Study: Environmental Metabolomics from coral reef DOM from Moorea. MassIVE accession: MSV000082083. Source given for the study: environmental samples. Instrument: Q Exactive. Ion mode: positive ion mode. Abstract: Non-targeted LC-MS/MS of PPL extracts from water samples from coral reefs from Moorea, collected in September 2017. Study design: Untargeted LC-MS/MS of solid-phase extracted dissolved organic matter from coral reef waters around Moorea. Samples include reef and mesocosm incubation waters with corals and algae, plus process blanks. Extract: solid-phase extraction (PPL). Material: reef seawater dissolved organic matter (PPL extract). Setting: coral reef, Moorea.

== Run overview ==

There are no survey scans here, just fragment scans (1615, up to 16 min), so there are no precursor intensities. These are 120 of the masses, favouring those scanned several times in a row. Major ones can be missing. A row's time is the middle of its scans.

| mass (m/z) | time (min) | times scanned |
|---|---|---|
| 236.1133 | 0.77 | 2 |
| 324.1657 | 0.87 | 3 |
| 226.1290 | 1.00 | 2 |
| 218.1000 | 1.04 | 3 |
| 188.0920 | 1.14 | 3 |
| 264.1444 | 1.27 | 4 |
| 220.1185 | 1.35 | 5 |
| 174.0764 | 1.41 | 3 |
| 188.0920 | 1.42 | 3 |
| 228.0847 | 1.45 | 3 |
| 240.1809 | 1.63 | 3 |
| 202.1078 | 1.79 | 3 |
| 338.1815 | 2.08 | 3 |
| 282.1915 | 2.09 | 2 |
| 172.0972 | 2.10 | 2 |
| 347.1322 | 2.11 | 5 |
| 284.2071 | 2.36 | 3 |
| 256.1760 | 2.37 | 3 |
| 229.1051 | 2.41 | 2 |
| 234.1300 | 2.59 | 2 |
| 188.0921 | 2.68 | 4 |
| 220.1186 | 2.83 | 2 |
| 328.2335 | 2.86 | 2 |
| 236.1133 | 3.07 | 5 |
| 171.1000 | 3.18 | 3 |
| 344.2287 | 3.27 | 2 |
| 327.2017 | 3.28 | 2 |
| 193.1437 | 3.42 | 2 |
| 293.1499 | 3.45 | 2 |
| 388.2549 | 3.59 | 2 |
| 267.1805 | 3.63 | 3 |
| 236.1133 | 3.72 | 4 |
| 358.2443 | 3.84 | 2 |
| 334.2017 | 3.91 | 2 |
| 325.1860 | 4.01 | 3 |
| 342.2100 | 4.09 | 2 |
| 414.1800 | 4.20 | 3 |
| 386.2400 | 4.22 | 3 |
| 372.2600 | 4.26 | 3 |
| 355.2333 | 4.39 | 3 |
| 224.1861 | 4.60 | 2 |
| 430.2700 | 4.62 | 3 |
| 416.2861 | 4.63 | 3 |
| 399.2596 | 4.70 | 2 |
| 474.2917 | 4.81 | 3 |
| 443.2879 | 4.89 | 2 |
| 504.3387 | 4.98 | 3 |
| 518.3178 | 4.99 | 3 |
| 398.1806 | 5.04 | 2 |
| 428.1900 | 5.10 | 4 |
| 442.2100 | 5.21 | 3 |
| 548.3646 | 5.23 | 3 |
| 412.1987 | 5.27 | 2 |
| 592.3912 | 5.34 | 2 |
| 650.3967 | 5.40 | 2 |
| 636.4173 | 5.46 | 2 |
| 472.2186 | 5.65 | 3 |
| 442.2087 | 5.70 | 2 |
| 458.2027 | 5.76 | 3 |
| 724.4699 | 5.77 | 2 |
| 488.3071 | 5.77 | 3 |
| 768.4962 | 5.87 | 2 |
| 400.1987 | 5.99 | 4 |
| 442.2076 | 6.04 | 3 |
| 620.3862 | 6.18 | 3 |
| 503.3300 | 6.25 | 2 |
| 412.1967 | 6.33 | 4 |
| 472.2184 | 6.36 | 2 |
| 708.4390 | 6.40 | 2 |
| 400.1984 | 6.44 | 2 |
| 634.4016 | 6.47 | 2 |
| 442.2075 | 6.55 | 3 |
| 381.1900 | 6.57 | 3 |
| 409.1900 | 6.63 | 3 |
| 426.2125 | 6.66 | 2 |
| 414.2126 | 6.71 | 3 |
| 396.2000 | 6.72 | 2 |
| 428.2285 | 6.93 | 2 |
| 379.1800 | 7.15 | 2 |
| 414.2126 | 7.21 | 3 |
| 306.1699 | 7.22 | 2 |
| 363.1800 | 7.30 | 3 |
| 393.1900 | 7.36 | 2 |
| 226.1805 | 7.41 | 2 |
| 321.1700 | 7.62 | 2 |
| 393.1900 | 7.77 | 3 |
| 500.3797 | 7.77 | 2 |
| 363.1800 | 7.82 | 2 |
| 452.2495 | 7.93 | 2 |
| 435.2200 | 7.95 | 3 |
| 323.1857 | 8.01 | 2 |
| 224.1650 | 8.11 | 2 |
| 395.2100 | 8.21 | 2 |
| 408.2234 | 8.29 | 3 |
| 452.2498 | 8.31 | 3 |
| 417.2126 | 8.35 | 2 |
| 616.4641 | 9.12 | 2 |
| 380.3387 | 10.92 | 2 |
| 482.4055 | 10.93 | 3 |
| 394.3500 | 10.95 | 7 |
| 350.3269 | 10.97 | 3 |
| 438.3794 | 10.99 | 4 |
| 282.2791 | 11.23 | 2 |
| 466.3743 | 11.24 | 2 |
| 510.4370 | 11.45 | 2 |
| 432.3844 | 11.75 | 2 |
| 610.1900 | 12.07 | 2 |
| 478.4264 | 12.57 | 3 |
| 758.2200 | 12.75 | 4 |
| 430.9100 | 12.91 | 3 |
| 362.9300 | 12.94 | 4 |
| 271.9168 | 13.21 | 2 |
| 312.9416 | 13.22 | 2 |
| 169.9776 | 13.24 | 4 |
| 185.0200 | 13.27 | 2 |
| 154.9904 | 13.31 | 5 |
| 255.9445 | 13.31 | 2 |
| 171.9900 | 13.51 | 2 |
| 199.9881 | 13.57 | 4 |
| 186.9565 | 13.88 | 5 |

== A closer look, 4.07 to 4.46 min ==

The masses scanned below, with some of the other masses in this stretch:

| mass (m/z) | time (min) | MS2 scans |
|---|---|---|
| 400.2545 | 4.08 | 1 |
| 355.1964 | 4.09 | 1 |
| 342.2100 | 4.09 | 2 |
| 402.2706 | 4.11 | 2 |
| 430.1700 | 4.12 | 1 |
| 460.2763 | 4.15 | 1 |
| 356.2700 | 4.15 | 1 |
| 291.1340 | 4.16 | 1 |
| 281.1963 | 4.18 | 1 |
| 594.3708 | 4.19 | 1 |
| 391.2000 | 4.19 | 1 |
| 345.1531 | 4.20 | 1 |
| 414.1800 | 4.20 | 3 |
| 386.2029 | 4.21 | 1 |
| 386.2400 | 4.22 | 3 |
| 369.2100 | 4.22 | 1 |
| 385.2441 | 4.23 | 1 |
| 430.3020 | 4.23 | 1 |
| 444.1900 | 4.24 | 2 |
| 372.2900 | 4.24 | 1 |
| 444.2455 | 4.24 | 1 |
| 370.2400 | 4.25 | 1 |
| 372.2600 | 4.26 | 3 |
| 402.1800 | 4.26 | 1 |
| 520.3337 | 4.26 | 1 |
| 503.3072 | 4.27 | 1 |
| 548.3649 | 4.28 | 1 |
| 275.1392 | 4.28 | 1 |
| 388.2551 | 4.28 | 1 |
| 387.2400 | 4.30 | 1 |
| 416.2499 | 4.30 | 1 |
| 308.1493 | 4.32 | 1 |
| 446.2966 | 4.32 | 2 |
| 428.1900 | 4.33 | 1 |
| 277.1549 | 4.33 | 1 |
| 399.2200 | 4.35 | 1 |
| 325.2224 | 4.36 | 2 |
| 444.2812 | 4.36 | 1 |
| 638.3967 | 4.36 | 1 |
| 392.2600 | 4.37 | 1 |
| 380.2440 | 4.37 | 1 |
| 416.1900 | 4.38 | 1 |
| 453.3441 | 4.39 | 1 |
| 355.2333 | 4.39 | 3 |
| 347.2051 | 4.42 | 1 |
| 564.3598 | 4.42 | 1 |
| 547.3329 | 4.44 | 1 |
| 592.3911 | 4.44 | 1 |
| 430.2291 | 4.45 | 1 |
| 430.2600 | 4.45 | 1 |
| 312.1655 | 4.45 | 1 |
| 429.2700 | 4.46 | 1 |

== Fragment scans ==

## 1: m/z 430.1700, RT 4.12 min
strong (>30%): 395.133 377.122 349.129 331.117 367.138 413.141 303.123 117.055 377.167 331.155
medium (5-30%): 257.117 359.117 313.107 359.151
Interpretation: C19H28NO10+; most likely C19H24O10 as [M+NH4]+. No structure assigned.
Peaks:
- 117.055: C5H9O3+
- 257.117: C16H17O3+
- 303.123: C17H19O5+
- 313.107: C18H17O5+
- 331.117: C18H19O6+
- 349.129: C18H21O7+
- 367.138: C18H23O8+ loss of CH5NO2
- 395.133: C19H23O9+ loss of H2O + NH3

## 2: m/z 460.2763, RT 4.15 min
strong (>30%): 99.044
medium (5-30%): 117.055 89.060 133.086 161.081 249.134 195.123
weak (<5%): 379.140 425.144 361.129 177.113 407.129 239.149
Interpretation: C19H42NO11+; most likely C19H38O11 as [M+NH4]+. No structure assigned.
Peaks:
- 89.060: C4H9O2+
- 99.044: C5H7O2+
- 117.055: C5H9O3+
- 133.086: C6H13O3+
- 161.081: C7H13O4+
- 195.123: C8H19O5+
- 249.134: C11H21O6+

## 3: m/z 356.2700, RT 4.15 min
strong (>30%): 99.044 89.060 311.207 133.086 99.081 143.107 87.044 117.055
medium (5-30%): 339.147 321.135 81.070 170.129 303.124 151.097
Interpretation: Fragments with one fitting formula: 170.129 C8H16N3O+, 151.097 C6H15O4+, 143.107 C8H15O2+, 133.086 C6H13O3+, 117.055 C5H9O3+, 99.081 C6H11O+, 99.044 C5H7O2+, 89.060 C4H9O2+, 87.044 C4H7O2+, 81.070 C6H9+. Possible markers: 133.086 (polyethylene glycol unit), 89.060 (polyethylene glycol unit).

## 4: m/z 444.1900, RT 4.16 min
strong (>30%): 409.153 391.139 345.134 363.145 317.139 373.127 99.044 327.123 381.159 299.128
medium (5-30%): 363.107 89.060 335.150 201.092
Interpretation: Precursor loses H2O + NH3 to 409.153. Fragments with one fitting formula: 99.044 C5H7O2+, 89.060 C4H9O2+. Possible markers: 89.060 (polyethylene glycol unit).

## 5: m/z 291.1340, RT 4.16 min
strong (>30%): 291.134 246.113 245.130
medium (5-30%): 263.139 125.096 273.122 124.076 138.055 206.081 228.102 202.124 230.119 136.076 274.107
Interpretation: Ion formula C15H19N2O4+; adduct and structure open.
Possible structures for C15H18N2O4 [M+H]+ (probability):
- 3-[7-(2,5-dioxopyrrol-3-yl)heptyl]pyrrole-2,5-dione, O=C1C=C(CCCCCCCC2=CC(=O)NC2=O)C(=O)N1 (0.07)
- CC1=C(CCCCCC2=C(C)C(=O)NC2=O)C(=O)NC1=O (in silico) (0.03)
- other (0.90)
Peaks:
- 124.076: C7H10NO+ loss of C8H9NO3
- 125.096: C8H13O+ loss of C7H6N2O3
- 136.076: C8H10NO+ loss of C7H9NO3
- 138.055: C7H8NO2+ loss of C8H11NO2
- 202.124: C13H16NO+ loss of C2H3NO3
- 206.081: C11H12NO3+ loss of C4H7NO
- 228.102: C14H14NO2+ loss of CH5NO2
- 245.130: C14H17N2O2+ loss of CH2O2
- 246.113: C14H16NO3+ loss of CH3NO
- 263.139: C14H19N2O3+ loss of CO
- 274.107: C15H16NO4+ loss of NH3
- 291.134: precursor

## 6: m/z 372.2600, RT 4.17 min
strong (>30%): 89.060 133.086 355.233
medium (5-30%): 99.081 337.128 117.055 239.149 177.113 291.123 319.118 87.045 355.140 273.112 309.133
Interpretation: C16H38NO8+; most likely C16H34O8 as [M+NH4]+. No structure assigned. Class: Organooxygen compounds.
Peaks:
- 87.045: C4H7O2+
- 89.060: C4H9O2+
- 99.081: C6H11O+
- 117.055: C5H9O3+
- 133.086: C6H13O3+
- 177.113: C8H17O4+
- 239.149: C10H23O6+ loss of C6H15NO2
- 355.233: C16H35O8+ loss of NH3

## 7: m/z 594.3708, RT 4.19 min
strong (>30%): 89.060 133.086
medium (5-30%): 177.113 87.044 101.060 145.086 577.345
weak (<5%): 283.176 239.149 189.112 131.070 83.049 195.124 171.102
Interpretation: C25H56NO14+; most likely C25H52O14 as [M+NH4]+. No structure assigned. Class: Glycerolipids.
Possible structures for C25H52O14 [M+NH4]+ (probability):
- OCCOCCOCCOCCOCCOCCOCC(O)COCCOCCOCCOCCOCCO (in silico) (0.07)
- OCCOCCOCCOCCOCCOCCOCCOCCOCCOCCOCCOCC(O)CO (in silico) (0.05)
- COC(O)COCCOCCOCCOCCOCCOCCOCCOCCOCCOCCOCCO (0.04)
- OCCOCCOCCOCCOCCOCCOCCOCC(O)COCCOCCOCCOCCO (in silico) (0.03)
- other (0.81)
Peaks:
- 87.044: C4H7O2+
- 89.060: C4H9O2+
- 101.060: C5H9O2+
- 133.086: C6H13O3+
- 145.086: C7H13O3+
- 177.113: C8H17O4+
- 283.176: C12H27O7+
- 577.345: C25H53O14+ loss of NH3

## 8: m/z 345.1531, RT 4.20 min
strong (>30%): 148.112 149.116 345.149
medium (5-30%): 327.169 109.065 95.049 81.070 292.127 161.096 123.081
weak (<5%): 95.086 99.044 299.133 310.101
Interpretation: Best ion formula, uncertain: C14H26NaO8+. This ion alone may not settle the call.

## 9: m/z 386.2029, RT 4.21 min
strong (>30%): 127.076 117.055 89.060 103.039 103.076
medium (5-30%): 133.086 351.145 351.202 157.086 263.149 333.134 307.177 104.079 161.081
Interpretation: Best ion formula, uncertain: C15H32NO10+.
Peaks:
- 89.060: C4H9O2+
- 103.039: C4H7O3+
- 103.076: C5H11O2+
- 117.055: C5H9O3+
- 127.076: C7H11O2+
- 133.086: C6H13O3+
- 157.086: C8H13O3+
- 161.081: C7H13O4+
- 263.149: C12H23O6+ loss of C3H9NO4

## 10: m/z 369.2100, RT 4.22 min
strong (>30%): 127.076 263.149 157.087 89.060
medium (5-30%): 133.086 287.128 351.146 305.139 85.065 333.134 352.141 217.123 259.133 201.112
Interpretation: Fragments with one fitting formula: 133.086 C6H13O3+, 127.076 C7H11O2+, 89.060 C4H9O2+, 85.065 C5H9O+. Possible markers: 133.086 (polyethylene glycol unit), 89.060 (polyethylene glycol unit).

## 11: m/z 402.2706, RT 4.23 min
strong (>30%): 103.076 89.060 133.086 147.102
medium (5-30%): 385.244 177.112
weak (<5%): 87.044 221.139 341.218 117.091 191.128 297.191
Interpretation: Likely COCCOCCOCCOCCOCCOCCOCCOCCO (C17H36O9, [M+NH4]+). Class: Organooxygen compounds.
Possible structures for C17H36O9 [M+NH4]+ (probability):
- COCCOCCOCCOCCOCCOCCOCCOCCO (0.77)
- other (0.23)
Peaks:
- 89.060: C4H9O2+
- 103.076: C5H11O2+ (piece *CCOCCOC)
- 133.086: C6H13O3+
- 147.102: C7H15O3+ (piece *CCOCCOCCOC)
- 177.112: C8H17O4+
- 385.244: C17H37O9+ loss of NH3

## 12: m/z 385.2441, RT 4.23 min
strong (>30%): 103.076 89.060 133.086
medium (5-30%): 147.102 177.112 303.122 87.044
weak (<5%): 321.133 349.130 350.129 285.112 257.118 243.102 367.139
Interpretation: [M+H]+ of C17H36O9; best candidate, uncertain: COCCOCCOCCOCCOCCOCCOCCOCCO.
Possible structures for C17H36O9 [M+H]+ (probability):
- COCCOCCOCCOCCOCCOCCOCCOCCO (0.63)
- other (0.37)
Peaks:
- 87.044: C4H7O2+
- 89.060: C4H9O2+
- 103.076: C5H11O2+
- 133.086: C6H13O3+
- 147.102: C7H15O3+
- 177.112: C8H17O4+

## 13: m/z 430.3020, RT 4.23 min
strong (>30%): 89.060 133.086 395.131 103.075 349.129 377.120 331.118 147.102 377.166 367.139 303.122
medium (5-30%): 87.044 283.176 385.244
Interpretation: C19H44NO9+; most likely C19H40O9 as [M+NH4]+. No structure assigned.

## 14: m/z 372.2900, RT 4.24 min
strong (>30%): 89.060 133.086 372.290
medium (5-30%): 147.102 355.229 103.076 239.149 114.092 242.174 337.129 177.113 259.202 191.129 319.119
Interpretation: Fragments with one fitting formula: 147.102 C7H15O3+, 133.086 C6H13O3+, 114.092 C6H12NO+, 103.076 C5H11O2+, 89.060 C4H9O2+. Possible markers: 133.086 (polyethylene glycol unit), 89.060 (polyethylene glycol unit).

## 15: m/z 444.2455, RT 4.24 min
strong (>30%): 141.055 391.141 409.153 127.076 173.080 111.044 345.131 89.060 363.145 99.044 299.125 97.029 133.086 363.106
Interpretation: Best ion formula, uncertain: C18H38NO11+. A better scan would help confirm this.

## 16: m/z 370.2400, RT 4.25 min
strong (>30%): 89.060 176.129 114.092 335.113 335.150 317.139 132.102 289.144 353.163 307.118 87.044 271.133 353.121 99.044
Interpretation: Fragments with one fitting formula: 132.102 C6H14NO2+, 114.092 C6H12NO+, 99.044 C5H7O2+, 89.060 C4H9O2+, 87.044 C4H7O2+. Possible markers: 89.060 (polyethylene glycol unit).

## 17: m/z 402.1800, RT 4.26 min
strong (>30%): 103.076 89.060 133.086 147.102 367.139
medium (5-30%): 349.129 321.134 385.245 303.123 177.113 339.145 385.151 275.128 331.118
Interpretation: Probably not a sample metabolite as such: calcium adduct ion, CaC17H32NO7+. A better scan would help confirm this.

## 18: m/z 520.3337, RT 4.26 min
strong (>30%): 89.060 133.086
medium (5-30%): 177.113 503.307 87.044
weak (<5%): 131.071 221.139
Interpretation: Neutral formula C22H46O12 ([M+NH4]+); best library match undecaethylene glycol, SMILES OCCOCCOCCOCCOCCOCCOCCOCCOCCOCCOCCO.
Peaks:
- 87.044: C4H7O2+
- 89.060: C4H9O2+ (piece *CCOCCO)
- 131.071: C6H11O3+
- 133.086: C6H13O3+ (piece *CCOCCOCCO)
- 177.113: C8H17O4+ (piece *CCOCCOCCOCCO)
- 221.139: C10H21O5+ (piece *CCOCCOCCOCCOCCO)
- 503.307: C22H47O12+ loss of NH3

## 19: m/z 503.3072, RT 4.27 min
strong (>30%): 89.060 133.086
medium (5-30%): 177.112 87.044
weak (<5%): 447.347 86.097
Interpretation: Elutes with scan 18, and the two masses fit one molecule, C22H46O12, as [M+NH4]+ there and [M+H]+ here. [M+H]+, C22H46O12, OCCOCCOCCOCCOCCOCCOCCOCCOCCOCCOCCO, undecaethylene glycol [level 2] No standard was run, so an isomer is possible. Belongs to Organic oxygen compounds > Organooxygen compounds.
Peaks:
- 87.044: C4H7O2+
- 89.060: C4H9O2+ (piece *CCOCCO)
- 133.086: C6H13O3+ (piece *CCOCCOCCO)
- 177.112: C8H17O4+ (piece *CCOCCOCCOCCO)

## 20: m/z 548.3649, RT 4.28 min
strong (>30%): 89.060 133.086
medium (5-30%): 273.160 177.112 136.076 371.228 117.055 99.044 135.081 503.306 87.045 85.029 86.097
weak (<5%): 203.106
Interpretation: C24H54NO12+; most likely C24H50O12 as [M+NH4]+. No structure assigned. Class: Organooxygen compounds. A better scan would help confirm this.
Peaks:
- 85.029: C4H5O2+
- 87.045: C4H7O2+
- 89.060: C4H9O2+
- 99.044: C5H7O2+
- 117.055: C5H9O3+
- 133.086: C6H13O3+
- 135.081: C9H11O+
- 177.112: C8H17O4+
- 203.106: C13H15O2+
- 371.228: C16H35O9+ loss of C8H19NO3
- 503.306: C22H47O12+ loss of C2H7N

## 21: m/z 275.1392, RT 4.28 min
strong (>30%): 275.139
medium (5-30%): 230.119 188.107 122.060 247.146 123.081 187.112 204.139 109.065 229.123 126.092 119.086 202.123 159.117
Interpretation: Ion formula C15H19N2O3+; adduct and structure open.
Peaks:
- 109.065: C7H9O+ loss of C8H10N2O2
- 119.086: C9H11+ loss of C6H8N2O3
- 122.060: C7H8NO+ loss of C8H11NO2
- 123.081: C8H11O+ loss of C7H8N2O2
- 126.092: C7H12NO+ loss of C8H7NO2
- 159.117: C12H15+ loss of C3H4N2O3
- 187.112: C13H15O+ loss of C2H4N2O2
- 188.107: C12H14NO+ loss of C3H5NO2
- 202.123: C13H16NO+ loss of C2H3NO2
- 204.139: C13H18NO+ loss of C2HNO2
- 230.119: C14H16NO2+ loss of CH3NO
- 275.139: precursor

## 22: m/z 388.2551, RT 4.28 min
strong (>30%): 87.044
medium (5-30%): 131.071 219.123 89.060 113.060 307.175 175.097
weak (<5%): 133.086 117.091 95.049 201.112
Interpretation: [M+NH4]+ of C16H34O9; best candidate, uncertain: Octaethylene glycol, OCCOCCOCCOCCOCCOCCOCCOCCO. Class: Organooxygen compounds.
Possible structures for C16H34O9 [M+NH4]+ (probability):
- Octaethylene glycol, OCCOCCOCCOCCOCCOCCOCCOCCO (0.59)
- other (0.41)
Peaks:
- 87.044: C4H7O2+
- 89.060: C4H9O2+
- 113.060: C6H9O2+
- 131.071: C6H11O3+
- 175.097: C8H15O4+
- 307.175: C14H27O7+

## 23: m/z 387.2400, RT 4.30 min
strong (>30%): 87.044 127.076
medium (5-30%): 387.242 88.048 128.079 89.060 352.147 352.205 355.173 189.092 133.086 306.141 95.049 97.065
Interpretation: Fragments with one fitting formula: 133.086 C6H13O3+, 127.076 C7H11O2+, 97.065 C6H9O+, 95.049 C6H7O+, 89.060 C4H9O2+, 87.044 C4H7O2+. Possible markers: 89.060 (polyethylene glycol unit).

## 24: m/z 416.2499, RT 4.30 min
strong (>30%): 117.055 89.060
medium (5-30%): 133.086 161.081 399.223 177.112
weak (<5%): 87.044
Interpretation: Tentatively COC(=O)COCCOCCOCCOCCOCCOCCOCCO or a related isomer (C17H34O10, [M+NH4]+). Class: Carboxylic acids and derivatives.
Possible structures for C17H34O10 [M+NH4]+ (probability):
- COC(=O)COCCOCCOCCOCCOCCOCCOCCO (0.38)
- other (0.62)
Peaks:
- 89.060: C4H9O2+
- 117.055: C5H9O3+
- 133.086: C6H13O3+
- 161.081: C7H13O4+
- 177.112: C8H17O4+
- 399.223: C17H35O10+ loss of NH3

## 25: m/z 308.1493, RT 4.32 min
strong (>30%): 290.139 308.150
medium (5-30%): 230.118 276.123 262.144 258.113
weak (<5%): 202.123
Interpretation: C16H22NO5+; most likely C16H21NO5 as [M+H]+. No structure assigned.
Peaks:
- 230.118: C14H16NO2+ loss of C2H6O3
- 258.113: C15H16NO3+
- 262.144: C15H20NO3+ loss of CH2O2
- 276.123: C15H18NO4+ loss of CH4O
- 290.139: C16H20NO4+ loss of H2O
- 308.150: precursor

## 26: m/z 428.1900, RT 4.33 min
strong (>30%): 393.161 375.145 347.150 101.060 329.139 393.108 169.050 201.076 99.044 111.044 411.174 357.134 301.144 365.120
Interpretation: Fragments with one fitting formula: 111.044 C6H7O2+, 101.060 C5H9O2+, 99.044 C5H7O2+.

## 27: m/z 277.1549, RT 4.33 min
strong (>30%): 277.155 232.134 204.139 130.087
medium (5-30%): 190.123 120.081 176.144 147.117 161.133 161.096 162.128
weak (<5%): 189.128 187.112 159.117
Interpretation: C15H21N2O3+; most likely C15H20N2O3 as [M+H]+. No structure assigned.
Peaks:
- 120.081: C8H10N+ loss of C7H11NO3
- 130.087: C6H12NO2+ loss of C9H9NO
- 147.117: C11H15+ loss of C4H6N2O3
- 161.096: C11H13O+ loss of C4H8N2O2
- 161.133: C12H17+ loss of C3H4N2O3
- 162.128: C11H16N+ loss of C4H5NO3
- 176.144: C12H18N+ loss of C3H3NO3
- 187.112: C13H15O+ loss of C2H6N2O2
- 189.128: C13H17O+ loss of C2H4N2O2
- 190.123: C12H16NO+ loss of C3H5NO2
- 204.139: C13H18NO+ loss of C2H3NO2
- 232.134: C14H18NO2+ loss of CH3NO
- 277.155: precursor

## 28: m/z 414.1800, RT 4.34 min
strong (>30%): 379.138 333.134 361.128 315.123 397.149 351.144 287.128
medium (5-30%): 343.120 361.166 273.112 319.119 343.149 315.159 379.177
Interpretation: Reads as metal adduct ion.

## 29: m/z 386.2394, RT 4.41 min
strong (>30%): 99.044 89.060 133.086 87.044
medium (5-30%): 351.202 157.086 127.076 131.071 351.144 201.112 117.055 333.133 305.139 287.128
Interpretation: C16H36NO9+; most likely C16H32O9 as [M+NH4]+. No structure assigned.
Peaks:
- 87.044: C4H7O2+
- 89.060: C4H9O2+
- 99.044: C5H7O2+
- 117.055: C5H9O3+
- 127.076: C7H11O2+
- 131.071: C6H11O3+
- 133.086: C6H13O3+
- 157.086: C8H13O3+
- 201.112: C10H17O4+
- 351.202: C16H31O8+ loss of H2O + NH3

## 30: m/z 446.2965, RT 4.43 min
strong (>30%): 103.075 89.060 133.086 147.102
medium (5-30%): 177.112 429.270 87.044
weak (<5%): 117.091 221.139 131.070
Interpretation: C19H44NO10+; most likely C19H40O10 as [M+NH4]+. No structure assigned. Class: Organooxygen compounds.
Possible structures for C19H40O10 [M+NH4]+ (probability):
- nonaethylene glycol monomethyl ether, COCCOCCOCCOCCOCCOCCOCCOCCOCCO (0.50)
- other (0.50)
Peaks:
- 87.044: C4H7O2+
- 89.060: C4H9O2+
- 103.075: C5H11O2+
- 133.086: C6H13O3+
- 147.102: C7H15O3+
- 177.112: C8H17O4+
- 429.270: C19H41O10+ loss of NH3

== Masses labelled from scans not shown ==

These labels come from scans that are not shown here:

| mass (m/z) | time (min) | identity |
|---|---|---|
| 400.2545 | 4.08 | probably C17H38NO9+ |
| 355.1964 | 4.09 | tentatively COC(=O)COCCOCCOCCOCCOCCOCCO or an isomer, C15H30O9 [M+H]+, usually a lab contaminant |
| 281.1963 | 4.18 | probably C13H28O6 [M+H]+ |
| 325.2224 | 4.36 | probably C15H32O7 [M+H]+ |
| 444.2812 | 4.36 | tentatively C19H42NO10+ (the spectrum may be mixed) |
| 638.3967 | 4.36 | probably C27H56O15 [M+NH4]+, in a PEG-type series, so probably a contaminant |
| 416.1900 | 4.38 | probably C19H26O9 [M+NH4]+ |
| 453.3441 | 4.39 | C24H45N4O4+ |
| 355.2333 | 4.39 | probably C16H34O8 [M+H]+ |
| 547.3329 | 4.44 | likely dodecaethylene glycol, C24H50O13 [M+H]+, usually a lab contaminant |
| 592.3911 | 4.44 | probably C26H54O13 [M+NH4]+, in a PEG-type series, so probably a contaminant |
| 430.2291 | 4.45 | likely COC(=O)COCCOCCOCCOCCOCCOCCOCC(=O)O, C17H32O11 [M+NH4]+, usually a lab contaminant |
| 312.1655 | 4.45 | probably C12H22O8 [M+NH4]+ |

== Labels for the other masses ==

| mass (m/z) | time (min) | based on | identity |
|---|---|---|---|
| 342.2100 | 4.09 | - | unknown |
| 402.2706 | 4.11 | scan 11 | likely COCCOCCOCCOCCOCCOCCOCCOCCO, C17H36O9 [M+NH4]+, usually a lab contaminant |
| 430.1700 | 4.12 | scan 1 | probably C19H24O10 [M+NH4]+ |
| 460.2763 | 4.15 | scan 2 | probably C19H38O11 [M+NH4]+, in a PEG-type series, so probably a contaminant |
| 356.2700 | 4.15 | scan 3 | unknown |
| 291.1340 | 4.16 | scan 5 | C15H19N2O4+ |
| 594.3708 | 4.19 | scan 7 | probably C25H52O14 [M+NH4]+, in a PEG-type series, so probably a contaminant |
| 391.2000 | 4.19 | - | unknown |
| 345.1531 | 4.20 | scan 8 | tentatively C14H26NaO8+ |
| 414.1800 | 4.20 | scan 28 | probably a metal adduct ion |
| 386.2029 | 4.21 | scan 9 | tentatively C15H32NO10+ |
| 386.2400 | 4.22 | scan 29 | probably C16H32O9 [M+NH4]+ |
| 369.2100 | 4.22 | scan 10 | unknown |
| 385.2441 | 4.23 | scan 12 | tentatively COCCOCCOCCOCCOCCOCCOCCOCCO, C17H36O9 [M+H]+, usually a lab contaminant |
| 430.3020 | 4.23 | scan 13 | probably C19H40O9 [M+NH4]+ |
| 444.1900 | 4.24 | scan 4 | unknown |
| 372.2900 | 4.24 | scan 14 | unknown |
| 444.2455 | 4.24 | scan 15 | tentatively C18H38NO11+ |
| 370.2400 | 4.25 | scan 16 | unknown |
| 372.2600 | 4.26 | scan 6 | probably C16H34O8 [M+NH4]+, in a PEG-type series, so probably a contaminant |
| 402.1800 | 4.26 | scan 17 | probably a calcium adduct ion |
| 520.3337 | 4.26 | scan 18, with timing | probably [M+NH4]+ of the molecule that gives 503.3072 (putatively undecaethylene glycol), usually a lab contaminant |
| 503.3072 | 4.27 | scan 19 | putatively undecaethylene glycol, C22H46O12 [M+H]+, usually a lab contaminant |
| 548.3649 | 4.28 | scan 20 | probably C24H50O12 [M+NH4]+, in a PEG-type series, so probably a contaminant |
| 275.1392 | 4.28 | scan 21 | C15H19N2O3+ |
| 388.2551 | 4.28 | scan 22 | tentatively Octaethylene glycol, C16H34O9 [M+NH4]+, usually a lab contaminant |
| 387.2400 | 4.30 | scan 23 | unknown |
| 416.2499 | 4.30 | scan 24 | tentatively COC(=O)COCCOCCOCCOCCOCCOCCOCCO or an isomer, C17H34O10 [M+NH4]+, usually a lab contaminant |
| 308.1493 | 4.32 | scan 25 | probably C16H21NO5 [M+H]+ |
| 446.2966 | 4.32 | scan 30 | probably C19H40O10 [M+NH4]+, in a PEG-type series, so probably a contaminant |
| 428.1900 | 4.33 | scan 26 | unknown |
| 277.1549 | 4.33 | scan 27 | probably C15H20N2O3 [M+H]+ |
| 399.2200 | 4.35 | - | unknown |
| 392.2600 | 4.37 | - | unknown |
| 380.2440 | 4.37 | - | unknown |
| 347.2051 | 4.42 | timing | probably [M+Na]+ of the molecule that gives 325.2224 (C15H32O7) |
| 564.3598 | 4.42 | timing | probably [M+NH4]+ of the molecule that gives 547.3329 (likely dodecaethylene glycol), usually a lab contaminant |
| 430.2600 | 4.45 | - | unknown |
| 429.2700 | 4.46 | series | likely an ethoxylated polymer, in a series 44.026 Da apart in neutral mass |

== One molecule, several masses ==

- At 4.27 min, 2 masses probably come from one molecule, putatively undecaethylene glycol (C22H46O12), usually a lab contaminant: 503.3072 [M+H]+ and 520.3337 [M+NH4]+.
- At 4.36 min, 2 masses probably come from one molecule, C15H32O7: 325.2224 [M+H]+ and 347.2051 [M+Na]+.
- At 4.44 min, 2 masses probably come from one molecule, likely dodecaethylene glycol (C24H50O13), usually a lab contaminant: 547.3329 [M+H]+ and 564.3598 [M+NH4]+.